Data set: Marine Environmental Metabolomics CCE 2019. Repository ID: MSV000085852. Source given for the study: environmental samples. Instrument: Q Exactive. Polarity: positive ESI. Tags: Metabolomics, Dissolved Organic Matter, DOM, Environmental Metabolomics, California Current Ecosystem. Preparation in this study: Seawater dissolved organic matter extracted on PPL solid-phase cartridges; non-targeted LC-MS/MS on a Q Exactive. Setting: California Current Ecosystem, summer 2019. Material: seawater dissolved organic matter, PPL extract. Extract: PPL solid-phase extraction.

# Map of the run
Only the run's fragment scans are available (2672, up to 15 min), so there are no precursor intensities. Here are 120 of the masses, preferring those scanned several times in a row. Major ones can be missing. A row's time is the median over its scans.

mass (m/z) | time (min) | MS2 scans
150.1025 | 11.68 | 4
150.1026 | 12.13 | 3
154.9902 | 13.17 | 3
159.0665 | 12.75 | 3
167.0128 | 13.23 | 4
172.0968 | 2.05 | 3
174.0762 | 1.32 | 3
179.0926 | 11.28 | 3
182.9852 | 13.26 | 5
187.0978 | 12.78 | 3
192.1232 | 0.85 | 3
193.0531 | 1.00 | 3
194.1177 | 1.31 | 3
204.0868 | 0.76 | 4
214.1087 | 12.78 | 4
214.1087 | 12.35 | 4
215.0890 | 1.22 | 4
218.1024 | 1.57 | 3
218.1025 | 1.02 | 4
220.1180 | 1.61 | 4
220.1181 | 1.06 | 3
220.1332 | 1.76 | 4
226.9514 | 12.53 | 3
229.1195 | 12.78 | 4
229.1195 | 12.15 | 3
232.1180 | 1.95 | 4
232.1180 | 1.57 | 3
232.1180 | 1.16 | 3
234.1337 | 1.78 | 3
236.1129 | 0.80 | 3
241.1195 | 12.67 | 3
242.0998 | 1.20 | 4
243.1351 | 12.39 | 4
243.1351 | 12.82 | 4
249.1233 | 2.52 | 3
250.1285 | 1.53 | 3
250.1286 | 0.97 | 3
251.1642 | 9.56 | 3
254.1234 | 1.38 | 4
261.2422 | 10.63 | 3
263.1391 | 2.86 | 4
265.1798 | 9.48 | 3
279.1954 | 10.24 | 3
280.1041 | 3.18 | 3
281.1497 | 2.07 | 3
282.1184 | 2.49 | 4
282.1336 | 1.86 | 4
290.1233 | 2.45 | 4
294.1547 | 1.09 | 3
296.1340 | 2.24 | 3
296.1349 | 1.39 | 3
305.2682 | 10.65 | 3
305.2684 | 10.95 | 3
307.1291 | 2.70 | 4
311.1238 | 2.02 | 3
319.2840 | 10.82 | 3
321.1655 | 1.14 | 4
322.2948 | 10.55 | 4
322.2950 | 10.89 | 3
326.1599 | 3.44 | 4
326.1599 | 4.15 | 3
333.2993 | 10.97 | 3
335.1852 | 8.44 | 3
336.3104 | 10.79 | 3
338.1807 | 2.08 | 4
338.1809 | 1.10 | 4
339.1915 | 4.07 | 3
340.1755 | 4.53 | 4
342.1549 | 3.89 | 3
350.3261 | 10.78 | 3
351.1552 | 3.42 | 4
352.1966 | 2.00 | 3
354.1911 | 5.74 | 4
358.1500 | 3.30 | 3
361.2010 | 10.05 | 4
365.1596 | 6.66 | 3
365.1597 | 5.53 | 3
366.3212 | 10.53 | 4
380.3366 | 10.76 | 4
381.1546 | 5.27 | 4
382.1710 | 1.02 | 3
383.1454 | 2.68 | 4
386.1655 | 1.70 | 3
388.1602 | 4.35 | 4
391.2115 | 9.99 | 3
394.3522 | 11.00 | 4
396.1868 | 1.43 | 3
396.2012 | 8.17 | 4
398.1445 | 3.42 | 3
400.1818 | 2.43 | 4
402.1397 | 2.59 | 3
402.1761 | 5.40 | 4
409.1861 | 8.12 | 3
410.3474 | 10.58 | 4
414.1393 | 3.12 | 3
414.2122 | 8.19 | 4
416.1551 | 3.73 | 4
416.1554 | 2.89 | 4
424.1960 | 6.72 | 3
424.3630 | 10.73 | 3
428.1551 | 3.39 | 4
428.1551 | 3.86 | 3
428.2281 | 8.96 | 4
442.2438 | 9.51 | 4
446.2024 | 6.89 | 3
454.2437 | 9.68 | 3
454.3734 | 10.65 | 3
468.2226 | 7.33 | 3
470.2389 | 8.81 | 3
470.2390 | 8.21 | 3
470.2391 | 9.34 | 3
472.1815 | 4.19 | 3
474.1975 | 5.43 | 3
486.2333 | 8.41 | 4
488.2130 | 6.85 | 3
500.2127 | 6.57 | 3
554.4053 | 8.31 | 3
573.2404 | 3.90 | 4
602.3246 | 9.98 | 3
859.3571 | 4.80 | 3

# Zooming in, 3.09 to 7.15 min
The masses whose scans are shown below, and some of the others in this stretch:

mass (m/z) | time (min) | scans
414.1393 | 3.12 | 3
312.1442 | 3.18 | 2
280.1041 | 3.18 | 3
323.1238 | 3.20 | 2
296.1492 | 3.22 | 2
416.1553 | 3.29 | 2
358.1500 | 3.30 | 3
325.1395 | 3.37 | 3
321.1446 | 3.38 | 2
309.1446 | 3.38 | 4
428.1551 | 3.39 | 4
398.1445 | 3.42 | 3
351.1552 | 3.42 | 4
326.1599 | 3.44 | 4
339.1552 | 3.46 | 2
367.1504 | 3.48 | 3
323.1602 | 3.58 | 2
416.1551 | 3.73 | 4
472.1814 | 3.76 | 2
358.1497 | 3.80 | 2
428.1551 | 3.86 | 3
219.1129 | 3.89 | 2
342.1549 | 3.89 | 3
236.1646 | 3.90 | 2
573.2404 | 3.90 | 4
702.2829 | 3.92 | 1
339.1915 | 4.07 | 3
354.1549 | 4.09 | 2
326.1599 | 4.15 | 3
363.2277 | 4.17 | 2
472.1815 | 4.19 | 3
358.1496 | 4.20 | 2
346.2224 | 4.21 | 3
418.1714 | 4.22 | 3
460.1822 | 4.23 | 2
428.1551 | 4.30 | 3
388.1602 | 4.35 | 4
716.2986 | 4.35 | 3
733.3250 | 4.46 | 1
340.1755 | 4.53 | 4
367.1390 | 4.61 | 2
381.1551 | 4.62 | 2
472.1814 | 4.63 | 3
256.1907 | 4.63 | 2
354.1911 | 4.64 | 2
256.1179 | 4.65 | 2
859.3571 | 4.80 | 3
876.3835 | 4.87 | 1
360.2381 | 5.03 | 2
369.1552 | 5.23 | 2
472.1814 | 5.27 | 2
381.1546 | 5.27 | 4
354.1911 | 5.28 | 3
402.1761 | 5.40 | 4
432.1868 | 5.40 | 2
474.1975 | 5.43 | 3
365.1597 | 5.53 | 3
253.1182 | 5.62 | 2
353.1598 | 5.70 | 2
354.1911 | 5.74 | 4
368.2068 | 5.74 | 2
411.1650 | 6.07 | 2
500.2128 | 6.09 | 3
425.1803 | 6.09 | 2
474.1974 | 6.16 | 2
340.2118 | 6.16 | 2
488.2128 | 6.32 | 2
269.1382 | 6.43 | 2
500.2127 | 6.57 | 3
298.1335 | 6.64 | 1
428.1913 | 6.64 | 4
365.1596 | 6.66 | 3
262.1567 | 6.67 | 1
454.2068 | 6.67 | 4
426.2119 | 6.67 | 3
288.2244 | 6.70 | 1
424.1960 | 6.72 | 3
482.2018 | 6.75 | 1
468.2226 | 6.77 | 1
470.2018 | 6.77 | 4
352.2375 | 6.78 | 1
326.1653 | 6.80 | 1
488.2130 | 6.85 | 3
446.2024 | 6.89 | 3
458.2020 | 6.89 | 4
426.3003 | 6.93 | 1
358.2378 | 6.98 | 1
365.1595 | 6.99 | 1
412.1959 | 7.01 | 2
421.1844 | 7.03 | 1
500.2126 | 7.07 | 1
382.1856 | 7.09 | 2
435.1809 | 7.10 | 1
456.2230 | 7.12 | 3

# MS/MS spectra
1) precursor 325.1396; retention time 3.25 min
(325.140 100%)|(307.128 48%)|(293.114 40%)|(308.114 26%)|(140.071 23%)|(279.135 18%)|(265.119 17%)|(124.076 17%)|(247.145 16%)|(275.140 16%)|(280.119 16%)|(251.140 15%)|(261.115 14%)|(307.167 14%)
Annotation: Ion formula C15H21N2O6+; adduct and structure open. This scan alone may not settle the call.
Fragment ions: 124.076 C7H10NO+; 140.071 C7H10NO2+; 247.145 C14H19N2O2+ (loss of CH2O4); 251.140 C13H19N2O3+ (loss of C2H2O3); 265.119 C13H17N2O4+ (loss of C2H4O2); 279.135 C14H19N2O4+ (loss of CH2O2); 280.119 C14H18NO5+ (loss of CH3NO); 293.114 C14H17N2O5+ (loss of CH4O); 308.114 C15H18NO6+ (loss of NH3); 325.140 precursor

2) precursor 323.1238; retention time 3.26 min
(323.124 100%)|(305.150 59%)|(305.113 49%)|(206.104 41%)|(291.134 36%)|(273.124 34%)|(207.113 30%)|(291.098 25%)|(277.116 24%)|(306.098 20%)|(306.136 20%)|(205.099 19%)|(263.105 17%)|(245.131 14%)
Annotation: Best ion formula, uncertain: C15H19N2O6+. This scan alone may not settle the call.

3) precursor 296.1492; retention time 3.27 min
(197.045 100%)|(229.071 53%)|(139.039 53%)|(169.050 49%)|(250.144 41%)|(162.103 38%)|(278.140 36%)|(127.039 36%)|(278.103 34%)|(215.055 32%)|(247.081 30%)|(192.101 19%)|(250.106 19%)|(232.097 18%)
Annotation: Precursor loses H2O to 278.140, CH2O2 to 250.144. Fragments with one fitting formula: 162.103 C9H12N3+, 139.039 C7H7O3+, 127.039 C6H7O3+. No confident formula. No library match.

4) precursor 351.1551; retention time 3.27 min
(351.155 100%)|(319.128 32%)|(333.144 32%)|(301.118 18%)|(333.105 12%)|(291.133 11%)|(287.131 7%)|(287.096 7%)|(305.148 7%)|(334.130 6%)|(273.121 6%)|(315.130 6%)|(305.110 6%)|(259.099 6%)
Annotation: Best ion formula, uncertain: C17H23N2O6+.

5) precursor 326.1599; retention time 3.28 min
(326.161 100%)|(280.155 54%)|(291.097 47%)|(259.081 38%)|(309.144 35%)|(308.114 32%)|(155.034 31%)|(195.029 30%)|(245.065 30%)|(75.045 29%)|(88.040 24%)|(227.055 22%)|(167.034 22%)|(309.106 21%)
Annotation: Likely formula C16H23NO6 ([M+H]+, ion C16H24NO6+). This scan alone may not settle the call.
Fragment ions: 75.045 C3H7O2+; 88.040 C3H6NO2+; 155.034 C7H7O4+; 167.034 C8H7O4+; 195.029 C9H7O5+; 227.055 C10H11O6+ (loss of C6H13N); 280.155 C15H22NO4+ (loss of CH2O2); 326.161 precursor

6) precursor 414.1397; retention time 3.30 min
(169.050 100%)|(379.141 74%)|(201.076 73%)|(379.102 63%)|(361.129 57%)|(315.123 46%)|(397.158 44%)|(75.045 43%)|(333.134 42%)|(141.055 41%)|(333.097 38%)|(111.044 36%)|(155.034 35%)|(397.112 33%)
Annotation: Likely formula C18H20O10 ([M+NH4]+, ion C18H24NO10+).
Fragment ions: 75.045 C3H7O2+; 111.044 C6H7O2+; 141.055 C7H9O3+; 155.034 C7H7O4+; 169.050 C8H9O4+; 201.076 C9H13O5+; 333.097 C17H17O7+; 379.102 C18H19O9+ (loss of H2O + NH3)

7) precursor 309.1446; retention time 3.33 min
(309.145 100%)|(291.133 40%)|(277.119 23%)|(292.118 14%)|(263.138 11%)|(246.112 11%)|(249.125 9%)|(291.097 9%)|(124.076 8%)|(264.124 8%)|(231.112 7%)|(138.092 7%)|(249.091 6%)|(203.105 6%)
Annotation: Ion formula C15H21N2O5+; adduct and structure open.
Fragment ions: 124.076 C7H10NO+; 138.092 C8H12NO+; 246.112 C14H16NO3+ (loss of CH5NO2); 264.124 C14H18NO4+ (loss of CH3NO); 277.119 C14H17N2O4+ (loss of CH4O); 292.118 C15H18NO5+ (loss of NH3); 309.145 precursor

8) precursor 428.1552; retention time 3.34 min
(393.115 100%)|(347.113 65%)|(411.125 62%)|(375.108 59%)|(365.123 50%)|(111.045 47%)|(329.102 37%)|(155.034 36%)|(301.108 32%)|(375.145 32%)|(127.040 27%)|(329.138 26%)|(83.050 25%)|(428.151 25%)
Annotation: Likely formula C19H22O10 ([M+NH4]+, ion C19H26NO10+).
Fragment ions: 83.050 C5H7O+; 111.045 C6H7O2+; 127.040 C6H7O3+; 155.034 C7H7O4+; 301.108 C17H17O5+; 329.102 C18H17O6+; 347.113 C18H19O7+; 365.123 C18H21O8+ (loss of CH5NO2); 375.108 C19H19O8+ (loss of 2 H2O + NH3)

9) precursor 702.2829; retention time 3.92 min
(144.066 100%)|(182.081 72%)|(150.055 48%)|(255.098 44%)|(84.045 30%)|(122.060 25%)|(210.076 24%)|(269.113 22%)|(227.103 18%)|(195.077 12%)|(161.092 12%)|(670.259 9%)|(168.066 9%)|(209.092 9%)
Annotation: Best ion formula, uncertain: C29H44N5O15+.
Fragment ions: 84.045 C4H6NO+; 122.060 C7H8NO+; 144.066 C6H10NO3+; 150.055 C8H8NO2+; 161.092 C6H13N2O3+; 168.066 C8H10NO3+; 182.081 C9H12NO3+; 195.077 C9H11N2O3+; 209.092 C10H13N2O3+; 210.076 C10H12NO4+; 227.103 C10H15N2O4+; 255.098 C11H15N2O5+; 269.113 C12H17N2O5+; 670.259 C28H40N5O14+ (loss of CH4O)

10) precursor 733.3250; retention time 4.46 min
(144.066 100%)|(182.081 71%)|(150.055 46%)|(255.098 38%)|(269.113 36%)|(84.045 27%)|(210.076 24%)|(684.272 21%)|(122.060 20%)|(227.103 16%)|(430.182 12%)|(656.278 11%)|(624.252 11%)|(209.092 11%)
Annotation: Likely formula C30H45N5O15 ([M+NH4]+, ion C30H49N6O15+).
Fragment ions: 84.045 C4H6NO+; 122.060 C7H8NO+; 144.066 C6H10NO3+; 150.055 C8H8NO2+; 182.081 C9H12NO3+; 209.092 C10H13N2O3+; 210.076 C10H12NO4+; 227.103 C10H15N2O4+; 255.098 C11H15N2O5+; 269.113 C12H17N2O5+; 430.182 C18H28N3O9+; 624.252 C27H38N5O12+; 656.278 C28H42N5O13+ (loss of C2H7NO2); 684.272 C29H42N5O14+

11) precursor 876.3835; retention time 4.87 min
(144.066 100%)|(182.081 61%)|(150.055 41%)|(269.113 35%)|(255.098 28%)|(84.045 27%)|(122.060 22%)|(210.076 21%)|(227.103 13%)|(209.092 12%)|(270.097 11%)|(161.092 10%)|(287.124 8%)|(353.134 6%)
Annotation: Fragments with one fitting formula: 161.092 C6H13N2O3+, 144.066 C6H10NO3+, 122.060 C7H8NO+, 84.045 C4H6NO+. Commonly read as 84.045 (glutamate or glutamine fragment), though other structures fit. No confident formula. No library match.

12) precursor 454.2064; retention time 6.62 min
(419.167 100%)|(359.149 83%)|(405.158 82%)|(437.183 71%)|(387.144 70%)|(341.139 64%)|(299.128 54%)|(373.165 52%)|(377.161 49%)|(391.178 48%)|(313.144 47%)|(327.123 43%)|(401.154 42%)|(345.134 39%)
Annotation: Likely formula C22H28O9 ([M+NH4]+, ion C22H32NO9+).
Fragment ions: 313.144 C19H21O4+; 327.123 C19H19O5+; 341.139 C20H21O5+; 345.134 C19H21O6+; 359.149 C20H23O6+; 373.165 C21H25O6+; 377.161 C20H25O7+ (loss of C2H7NO2); 387.144 C21H23O7+; 437.183 C22H29O9+ (loss of NH3)

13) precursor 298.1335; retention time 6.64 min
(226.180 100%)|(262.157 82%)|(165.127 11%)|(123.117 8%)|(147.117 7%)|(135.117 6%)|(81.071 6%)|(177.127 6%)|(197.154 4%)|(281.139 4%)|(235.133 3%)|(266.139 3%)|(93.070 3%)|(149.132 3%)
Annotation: Precursor loses HCl to 262.157. Fragments with one fitting formula: 165.127 C11H17O+, 147.117 C11H15+, 135.117 C10H15+, 123.117 C9H15+, 81.071 C6H9+. No confident formula. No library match.

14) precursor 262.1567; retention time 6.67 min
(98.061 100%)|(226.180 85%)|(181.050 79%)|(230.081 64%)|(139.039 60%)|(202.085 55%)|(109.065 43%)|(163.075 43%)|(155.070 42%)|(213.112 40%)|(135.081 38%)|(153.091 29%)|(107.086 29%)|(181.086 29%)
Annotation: Precursor loses HCl to 226.180. Fragments with one fitting formula: 135.081 C9H11O+, 109.065 C7H9O+, 107.086 C8H11+, 98.061 C5H8NO+. No confident formula. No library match.

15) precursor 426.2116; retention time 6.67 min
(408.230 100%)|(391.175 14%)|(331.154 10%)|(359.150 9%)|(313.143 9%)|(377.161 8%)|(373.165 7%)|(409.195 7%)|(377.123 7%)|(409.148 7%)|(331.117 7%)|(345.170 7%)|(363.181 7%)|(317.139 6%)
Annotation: Likely formula C21H28O8 ([M+NH4]+, ion C21H32NO8+). Some main peaks are unassigned, so the spectrum may be mixed.

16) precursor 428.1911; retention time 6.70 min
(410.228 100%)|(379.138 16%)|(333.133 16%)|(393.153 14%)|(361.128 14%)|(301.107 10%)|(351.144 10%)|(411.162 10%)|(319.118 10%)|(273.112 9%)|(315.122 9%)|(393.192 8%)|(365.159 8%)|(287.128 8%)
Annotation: Likely formula C20H26O9 ([M+NH4]+, ion C20H30NO9+). Some main peaks are unassigned, so the spectrum may be mixed.

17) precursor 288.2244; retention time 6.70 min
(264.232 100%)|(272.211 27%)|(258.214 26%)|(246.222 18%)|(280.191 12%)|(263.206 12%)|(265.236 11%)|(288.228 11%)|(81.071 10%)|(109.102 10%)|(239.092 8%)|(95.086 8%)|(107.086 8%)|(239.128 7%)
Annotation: Precursor loses CH2O to 258.214. Fragments with one fitting formula: 81.071 C6H9+. No confident formula. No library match.

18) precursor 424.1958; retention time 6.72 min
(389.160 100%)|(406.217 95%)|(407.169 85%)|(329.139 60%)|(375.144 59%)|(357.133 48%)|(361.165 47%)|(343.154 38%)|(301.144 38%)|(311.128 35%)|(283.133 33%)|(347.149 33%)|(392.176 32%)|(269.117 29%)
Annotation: Likely formula C21H26O8 ([M+NH4]+, ion C21H30NO8+).
Fragment ions: 283.133 C18H19O3+; 301.144 C18H21O4+; 311.128 C19H19O4+; 329.139 C19H21O5+; 343.154 C20H23O5+; 347.149 C19H23O6+ (loss of C2H7NO2); 357.133 C20H21O6+; 361.165 C20H25O6+ (loss of CH5NO2); 375.144 C20H23O7+; 389.160 C21H25O7+ (loss of H2O + NH3)

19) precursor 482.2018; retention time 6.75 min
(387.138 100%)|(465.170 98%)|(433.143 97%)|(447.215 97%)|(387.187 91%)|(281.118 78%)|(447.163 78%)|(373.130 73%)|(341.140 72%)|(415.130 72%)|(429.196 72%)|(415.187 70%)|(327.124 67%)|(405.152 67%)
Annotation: Ion formula C23H32NO10+; adduct and structure open. This scan alone may not settle the call.

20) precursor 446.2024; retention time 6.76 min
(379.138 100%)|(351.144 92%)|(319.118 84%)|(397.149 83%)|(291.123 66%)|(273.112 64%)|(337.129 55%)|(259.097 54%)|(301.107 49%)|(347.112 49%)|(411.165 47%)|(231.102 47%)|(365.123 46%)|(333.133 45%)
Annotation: Likely formula C20H28O10 ([M+NH4]+, ion C20H32NO10+).
Fragment ions: 231.102 C14H15O3+; 301.107 C17H17O5+; 319.118 C17H19O6+; 333.133 C18H21O6+; 337.129 C17H21O7+; 347.112 C18H19O7+; 351.144 C18H23O7+; 365.123 C18H21O8+; 397.149 C19H25O9+; 411.165 C20H27O9+ (loss of H2O + NH3)

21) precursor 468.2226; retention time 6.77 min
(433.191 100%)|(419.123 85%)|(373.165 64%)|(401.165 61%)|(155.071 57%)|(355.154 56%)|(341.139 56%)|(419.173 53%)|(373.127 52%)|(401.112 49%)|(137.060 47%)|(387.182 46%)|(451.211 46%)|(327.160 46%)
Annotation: Ion formula C23H34NO9+; adduct and structure open.

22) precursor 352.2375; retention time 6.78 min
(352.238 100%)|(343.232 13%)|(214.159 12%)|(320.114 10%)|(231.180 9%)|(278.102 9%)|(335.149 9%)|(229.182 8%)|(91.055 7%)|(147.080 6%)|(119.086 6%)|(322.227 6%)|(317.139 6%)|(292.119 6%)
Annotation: Precursor loses CH2O to 322.227. Fragments with one fitting formula: 119.086 C9H11+, 91.055 C7H7+. Commonly read as 91.055 (benzyl or tropylium), though other structures fit. No confident formula. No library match.

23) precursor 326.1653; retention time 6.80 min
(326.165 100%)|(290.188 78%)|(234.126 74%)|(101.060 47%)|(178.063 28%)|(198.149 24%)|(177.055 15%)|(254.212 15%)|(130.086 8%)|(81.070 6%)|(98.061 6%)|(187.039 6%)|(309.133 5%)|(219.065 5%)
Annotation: Precursor loses HCl to 290.188. Fragments with one fitting formula: 130.086 C6H12NO2+, 101.060 C5H9O2+, 98.061 C5H8NO+, 81.070 C6H9+. No confident formula. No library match.

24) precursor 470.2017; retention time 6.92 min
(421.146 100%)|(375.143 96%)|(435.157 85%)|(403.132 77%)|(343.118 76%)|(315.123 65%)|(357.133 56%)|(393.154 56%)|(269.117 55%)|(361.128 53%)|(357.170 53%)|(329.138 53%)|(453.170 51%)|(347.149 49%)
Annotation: Likely formula C22H28O10 ([M+NH4]+, ion C22H32NO10+).
Fragment ions: 329.138 C19H21O5+; 343.118 C19H19O6+; 347.149 C19H23O6+; 357.133 C20H21O6+; 357.170 C21H25O5+; 375.143 C20H23O7+

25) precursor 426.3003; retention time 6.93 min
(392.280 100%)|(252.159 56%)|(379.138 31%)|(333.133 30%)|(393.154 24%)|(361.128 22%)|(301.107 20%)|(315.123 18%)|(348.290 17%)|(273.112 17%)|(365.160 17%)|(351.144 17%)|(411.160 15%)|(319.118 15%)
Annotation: Best ion formula, uncertain: C27H40NO3+. Some main peaks are unassigned, so the spectrum may be mixed.

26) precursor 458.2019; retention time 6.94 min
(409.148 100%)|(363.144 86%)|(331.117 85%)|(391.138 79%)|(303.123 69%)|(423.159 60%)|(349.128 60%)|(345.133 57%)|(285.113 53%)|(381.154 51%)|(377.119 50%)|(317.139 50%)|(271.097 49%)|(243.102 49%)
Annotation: Likely formula C21H28O10 ([M+NH4]+, ion C21H32NO10+).
Fragment ions: 243.102 C15H15O3+; 317.139 C18H21O5+; 331.117 C18H19O6+; 345.133 C19H21O6+; 349.128 C18H21O7+; 363.144 C19H23O7+

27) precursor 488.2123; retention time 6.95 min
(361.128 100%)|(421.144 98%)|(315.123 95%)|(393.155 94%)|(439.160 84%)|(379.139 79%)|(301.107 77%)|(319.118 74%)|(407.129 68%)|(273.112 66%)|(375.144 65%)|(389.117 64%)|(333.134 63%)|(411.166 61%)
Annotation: Likely formula C22H30O11 ([M+NH4]+, ion C22H34NO11+).
Fragment ions: 361.128 C19H21O7+; 375.144 C20H23O7+; 379.139 C19H23O8+; 393.155 C20H25O8+; 411.166 C20H27O9+ (loss of C2H7NO2); 439.160 C21H27O10+

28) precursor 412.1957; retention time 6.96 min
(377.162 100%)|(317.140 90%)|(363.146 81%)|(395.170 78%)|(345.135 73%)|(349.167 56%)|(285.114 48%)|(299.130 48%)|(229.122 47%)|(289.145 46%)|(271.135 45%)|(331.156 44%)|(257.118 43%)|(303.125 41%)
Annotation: Likely formula C20H26O8 ([M+NH4]+, ion C20H30NO8+).

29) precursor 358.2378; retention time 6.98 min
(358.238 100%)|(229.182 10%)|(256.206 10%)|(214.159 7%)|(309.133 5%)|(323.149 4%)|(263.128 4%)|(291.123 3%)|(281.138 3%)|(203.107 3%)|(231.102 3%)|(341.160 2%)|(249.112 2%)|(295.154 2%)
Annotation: Best ion formula, uncertain: C22H32NO3+.
Fragment ions: 203.107 C13H15O2+; 214.159 C15H20N+; 229.182 C16H23N+•; 231.102 C14H15O3+; 256.206 C18H26N+; 358.238 precursor

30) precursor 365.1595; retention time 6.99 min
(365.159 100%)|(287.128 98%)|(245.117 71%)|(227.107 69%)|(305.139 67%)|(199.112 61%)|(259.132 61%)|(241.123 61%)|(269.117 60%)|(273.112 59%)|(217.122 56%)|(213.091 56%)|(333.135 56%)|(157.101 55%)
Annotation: Likely formula C19H24O7 ([M+H]+, ion C19H25O7+).
Fragment ions: 157.101 C12H13+; 199.112 C14H15O+; 213.091 C14H13O2+; 217.122 C14H17O2+; 227.107 C15H15O2+; 241.123 C16H17O2+; 269.117 C17H17O3+; 273.112 C16H17O4+ (loss of C3H8O3); 287.128 C17H19O4+ (loss of C2H6O3); 305.139 C17H21O5+ (loss of C2H4O2); 333.135 C18H21O6+ (loss of CH4O); 365.159 precursor

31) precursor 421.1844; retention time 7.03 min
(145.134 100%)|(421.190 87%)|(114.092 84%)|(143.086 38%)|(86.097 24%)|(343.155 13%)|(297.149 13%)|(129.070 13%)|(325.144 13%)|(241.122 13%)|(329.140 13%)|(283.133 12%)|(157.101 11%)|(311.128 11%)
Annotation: Precursor loses C6H12O6 to 241.122. Fragments with one fitting formula: 157.101 C12H13+, 145.134 C7H17N2O+, 143.086 C11H11+, 129.070 C10H9+, 114.092 C6H12NO+, 86.097 C5H12N+. Commonly read as 86.097 (leucine or isoleucine immonium), though other structures fit. Candidate ion formulas, none certain: C21H26N4NaO4+, score 0.13. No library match.

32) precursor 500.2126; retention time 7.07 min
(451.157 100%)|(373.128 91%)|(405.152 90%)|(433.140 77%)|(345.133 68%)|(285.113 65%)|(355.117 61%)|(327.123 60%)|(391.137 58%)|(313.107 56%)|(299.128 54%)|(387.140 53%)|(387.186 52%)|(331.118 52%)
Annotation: Ion formula C23H34NO11+; adduct and structure open.

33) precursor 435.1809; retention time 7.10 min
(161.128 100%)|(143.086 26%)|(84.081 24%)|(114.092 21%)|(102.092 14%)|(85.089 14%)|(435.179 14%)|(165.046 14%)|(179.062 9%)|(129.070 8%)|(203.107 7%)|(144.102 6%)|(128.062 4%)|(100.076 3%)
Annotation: Fragments with one fitting formula: 161.128 C7H17N2O2+, 144.102 C7H14NO2+, 143.086 C11H11+, 129.070 C10H9+, 114.092 C6H12NO+, 102.092 C5H12NO+, 84.081 C5H10N+. Commonly read as 84.081 (lysine or pipecolate immonium), though other structures fit. No confident formula. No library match.

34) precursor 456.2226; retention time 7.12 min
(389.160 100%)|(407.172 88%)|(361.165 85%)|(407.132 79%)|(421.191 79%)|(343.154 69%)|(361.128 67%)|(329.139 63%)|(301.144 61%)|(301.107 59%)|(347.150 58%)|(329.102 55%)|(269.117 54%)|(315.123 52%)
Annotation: Likely formula C22H30O9 ([M+NH4]+, ion C22H34NO9+).

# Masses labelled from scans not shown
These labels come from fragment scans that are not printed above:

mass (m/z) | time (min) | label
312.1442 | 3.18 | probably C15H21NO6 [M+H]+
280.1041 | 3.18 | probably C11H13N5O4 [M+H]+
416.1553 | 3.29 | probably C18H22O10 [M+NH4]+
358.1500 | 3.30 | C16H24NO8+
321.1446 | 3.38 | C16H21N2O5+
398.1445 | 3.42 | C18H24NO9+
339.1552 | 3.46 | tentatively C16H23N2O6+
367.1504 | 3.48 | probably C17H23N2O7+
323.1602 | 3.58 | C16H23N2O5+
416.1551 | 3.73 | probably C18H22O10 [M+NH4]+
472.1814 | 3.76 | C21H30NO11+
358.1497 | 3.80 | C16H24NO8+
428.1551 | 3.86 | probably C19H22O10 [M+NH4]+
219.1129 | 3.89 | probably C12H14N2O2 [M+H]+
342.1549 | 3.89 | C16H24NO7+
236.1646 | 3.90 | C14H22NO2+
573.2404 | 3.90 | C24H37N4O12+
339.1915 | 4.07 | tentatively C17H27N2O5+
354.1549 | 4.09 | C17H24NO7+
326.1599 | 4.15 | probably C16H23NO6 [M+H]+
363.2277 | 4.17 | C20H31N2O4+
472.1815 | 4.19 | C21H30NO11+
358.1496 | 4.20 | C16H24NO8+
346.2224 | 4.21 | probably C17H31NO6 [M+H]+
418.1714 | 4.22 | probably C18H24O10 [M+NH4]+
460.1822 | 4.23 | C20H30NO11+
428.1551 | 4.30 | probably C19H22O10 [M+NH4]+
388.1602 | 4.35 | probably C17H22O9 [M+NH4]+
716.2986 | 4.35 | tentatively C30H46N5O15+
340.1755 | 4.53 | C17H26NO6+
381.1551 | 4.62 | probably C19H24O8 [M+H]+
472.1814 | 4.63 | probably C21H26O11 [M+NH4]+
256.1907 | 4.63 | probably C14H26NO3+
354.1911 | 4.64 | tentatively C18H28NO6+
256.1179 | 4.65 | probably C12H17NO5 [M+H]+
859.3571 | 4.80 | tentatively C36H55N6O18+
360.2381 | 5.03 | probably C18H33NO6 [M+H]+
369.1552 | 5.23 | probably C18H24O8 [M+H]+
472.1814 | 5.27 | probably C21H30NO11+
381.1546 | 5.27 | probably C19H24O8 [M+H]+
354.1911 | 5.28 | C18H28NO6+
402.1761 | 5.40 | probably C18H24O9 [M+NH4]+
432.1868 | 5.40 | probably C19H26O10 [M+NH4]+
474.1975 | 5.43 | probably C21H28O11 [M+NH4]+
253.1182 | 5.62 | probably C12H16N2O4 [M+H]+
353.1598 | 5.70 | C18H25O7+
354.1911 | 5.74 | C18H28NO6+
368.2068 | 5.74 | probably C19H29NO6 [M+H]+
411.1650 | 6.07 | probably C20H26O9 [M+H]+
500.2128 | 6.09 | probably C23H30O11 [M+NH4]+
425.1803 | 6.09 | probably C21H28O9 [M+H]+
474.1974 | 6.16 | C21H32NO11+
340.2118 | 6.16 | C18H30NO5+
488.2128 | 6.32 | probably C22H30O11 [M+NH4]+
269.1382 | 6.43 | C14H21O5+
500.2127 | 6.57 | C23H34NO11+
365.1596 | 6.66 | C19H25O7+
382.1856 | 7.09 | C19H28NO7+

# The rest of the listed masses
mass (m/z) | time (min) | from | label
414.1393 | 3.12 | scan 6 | probably C18H20O10 [M+NH4]+
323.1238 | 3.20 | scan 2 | tentatively C15H19N2O6+
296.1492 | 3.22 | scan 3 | unassigned
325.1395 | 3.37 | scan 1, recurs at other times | probably C15H21N2O6+ (perhaps background, or a peak's tail)
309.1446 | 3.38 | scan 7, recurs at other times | C15H21N2O5+ (perhaps background, or a peak's tail)
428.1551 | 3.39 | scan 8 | probably C19H22O10 [M+NH4]+
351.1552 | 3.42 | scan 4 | tentatively C17H23N2O6+
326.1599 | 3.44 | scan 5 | probably C16H23NO6 [M+H]+
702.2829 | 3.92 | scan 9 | tentatively C29H44N5O15+
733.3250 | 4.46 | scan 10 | probably C30H45N5O15 [M+NH4]+
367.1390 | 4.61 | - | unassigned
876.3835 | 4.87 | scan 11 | unassigned
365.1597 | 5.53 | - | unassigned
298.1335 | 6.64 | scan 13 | unassigned
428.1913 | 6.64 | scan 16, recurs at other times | probably C20H26O9 [M+NH4]+ (the spectrum may be mixed) (perhaps background, or a peak's tail)
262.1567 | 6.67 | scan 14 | unassigned
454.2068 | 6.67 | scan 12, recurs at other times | probably C22H28O9 [M+NH4]+ (perhaps background, or a peak's tail)
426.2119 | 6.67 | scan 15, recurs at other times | probably C21H28O8 [M+NH4]+ (the spectrum may be mixed) (perhaps background, or a peak's tail)
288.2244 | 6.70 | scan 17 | unassigned
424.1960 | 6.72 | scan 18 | probably C21H26O8 [M+NH4]+
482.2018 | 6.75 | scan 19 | probably C23H32NO10+
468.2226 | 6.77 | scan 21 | probably C23H34NO9+
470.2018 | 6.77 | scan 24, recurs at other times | probably C22H28O10 [M+NH4]+ (perhaps background, or a peak's tail)
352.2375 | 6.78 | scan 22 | unassigned
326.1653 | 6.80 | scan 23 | unassigned
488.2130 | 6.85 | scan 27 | probably C22H30O11 [M+NH4]+
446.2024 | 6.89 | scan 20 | probably C20H28O10 [M+NH4]+
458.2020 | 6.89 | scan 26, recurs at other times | probably C21H28O10 [M+NH4]+ (perhaps background, or a peak's tail)
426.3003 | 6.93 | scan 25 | tentatively C27H40NO3+ (the spectrum may be mixed)
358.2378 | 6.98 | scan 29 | tentatively C22H32NO3+
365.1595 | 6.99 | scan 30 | probably C19H24O7 [M+H]+
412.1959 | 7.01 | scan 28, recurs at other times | probably C20H26O8 [M+NH4]+ (perhaps background, or a peak's tail)
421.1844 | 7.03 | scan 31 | unassigned
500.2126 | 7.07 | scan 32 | probably C23H34NO11+
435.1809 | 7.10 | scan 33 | unassigned
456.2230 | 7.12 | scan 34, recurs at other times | probably C22H30O9 [M+NH4]+ (perhaps background, or a peak's tail)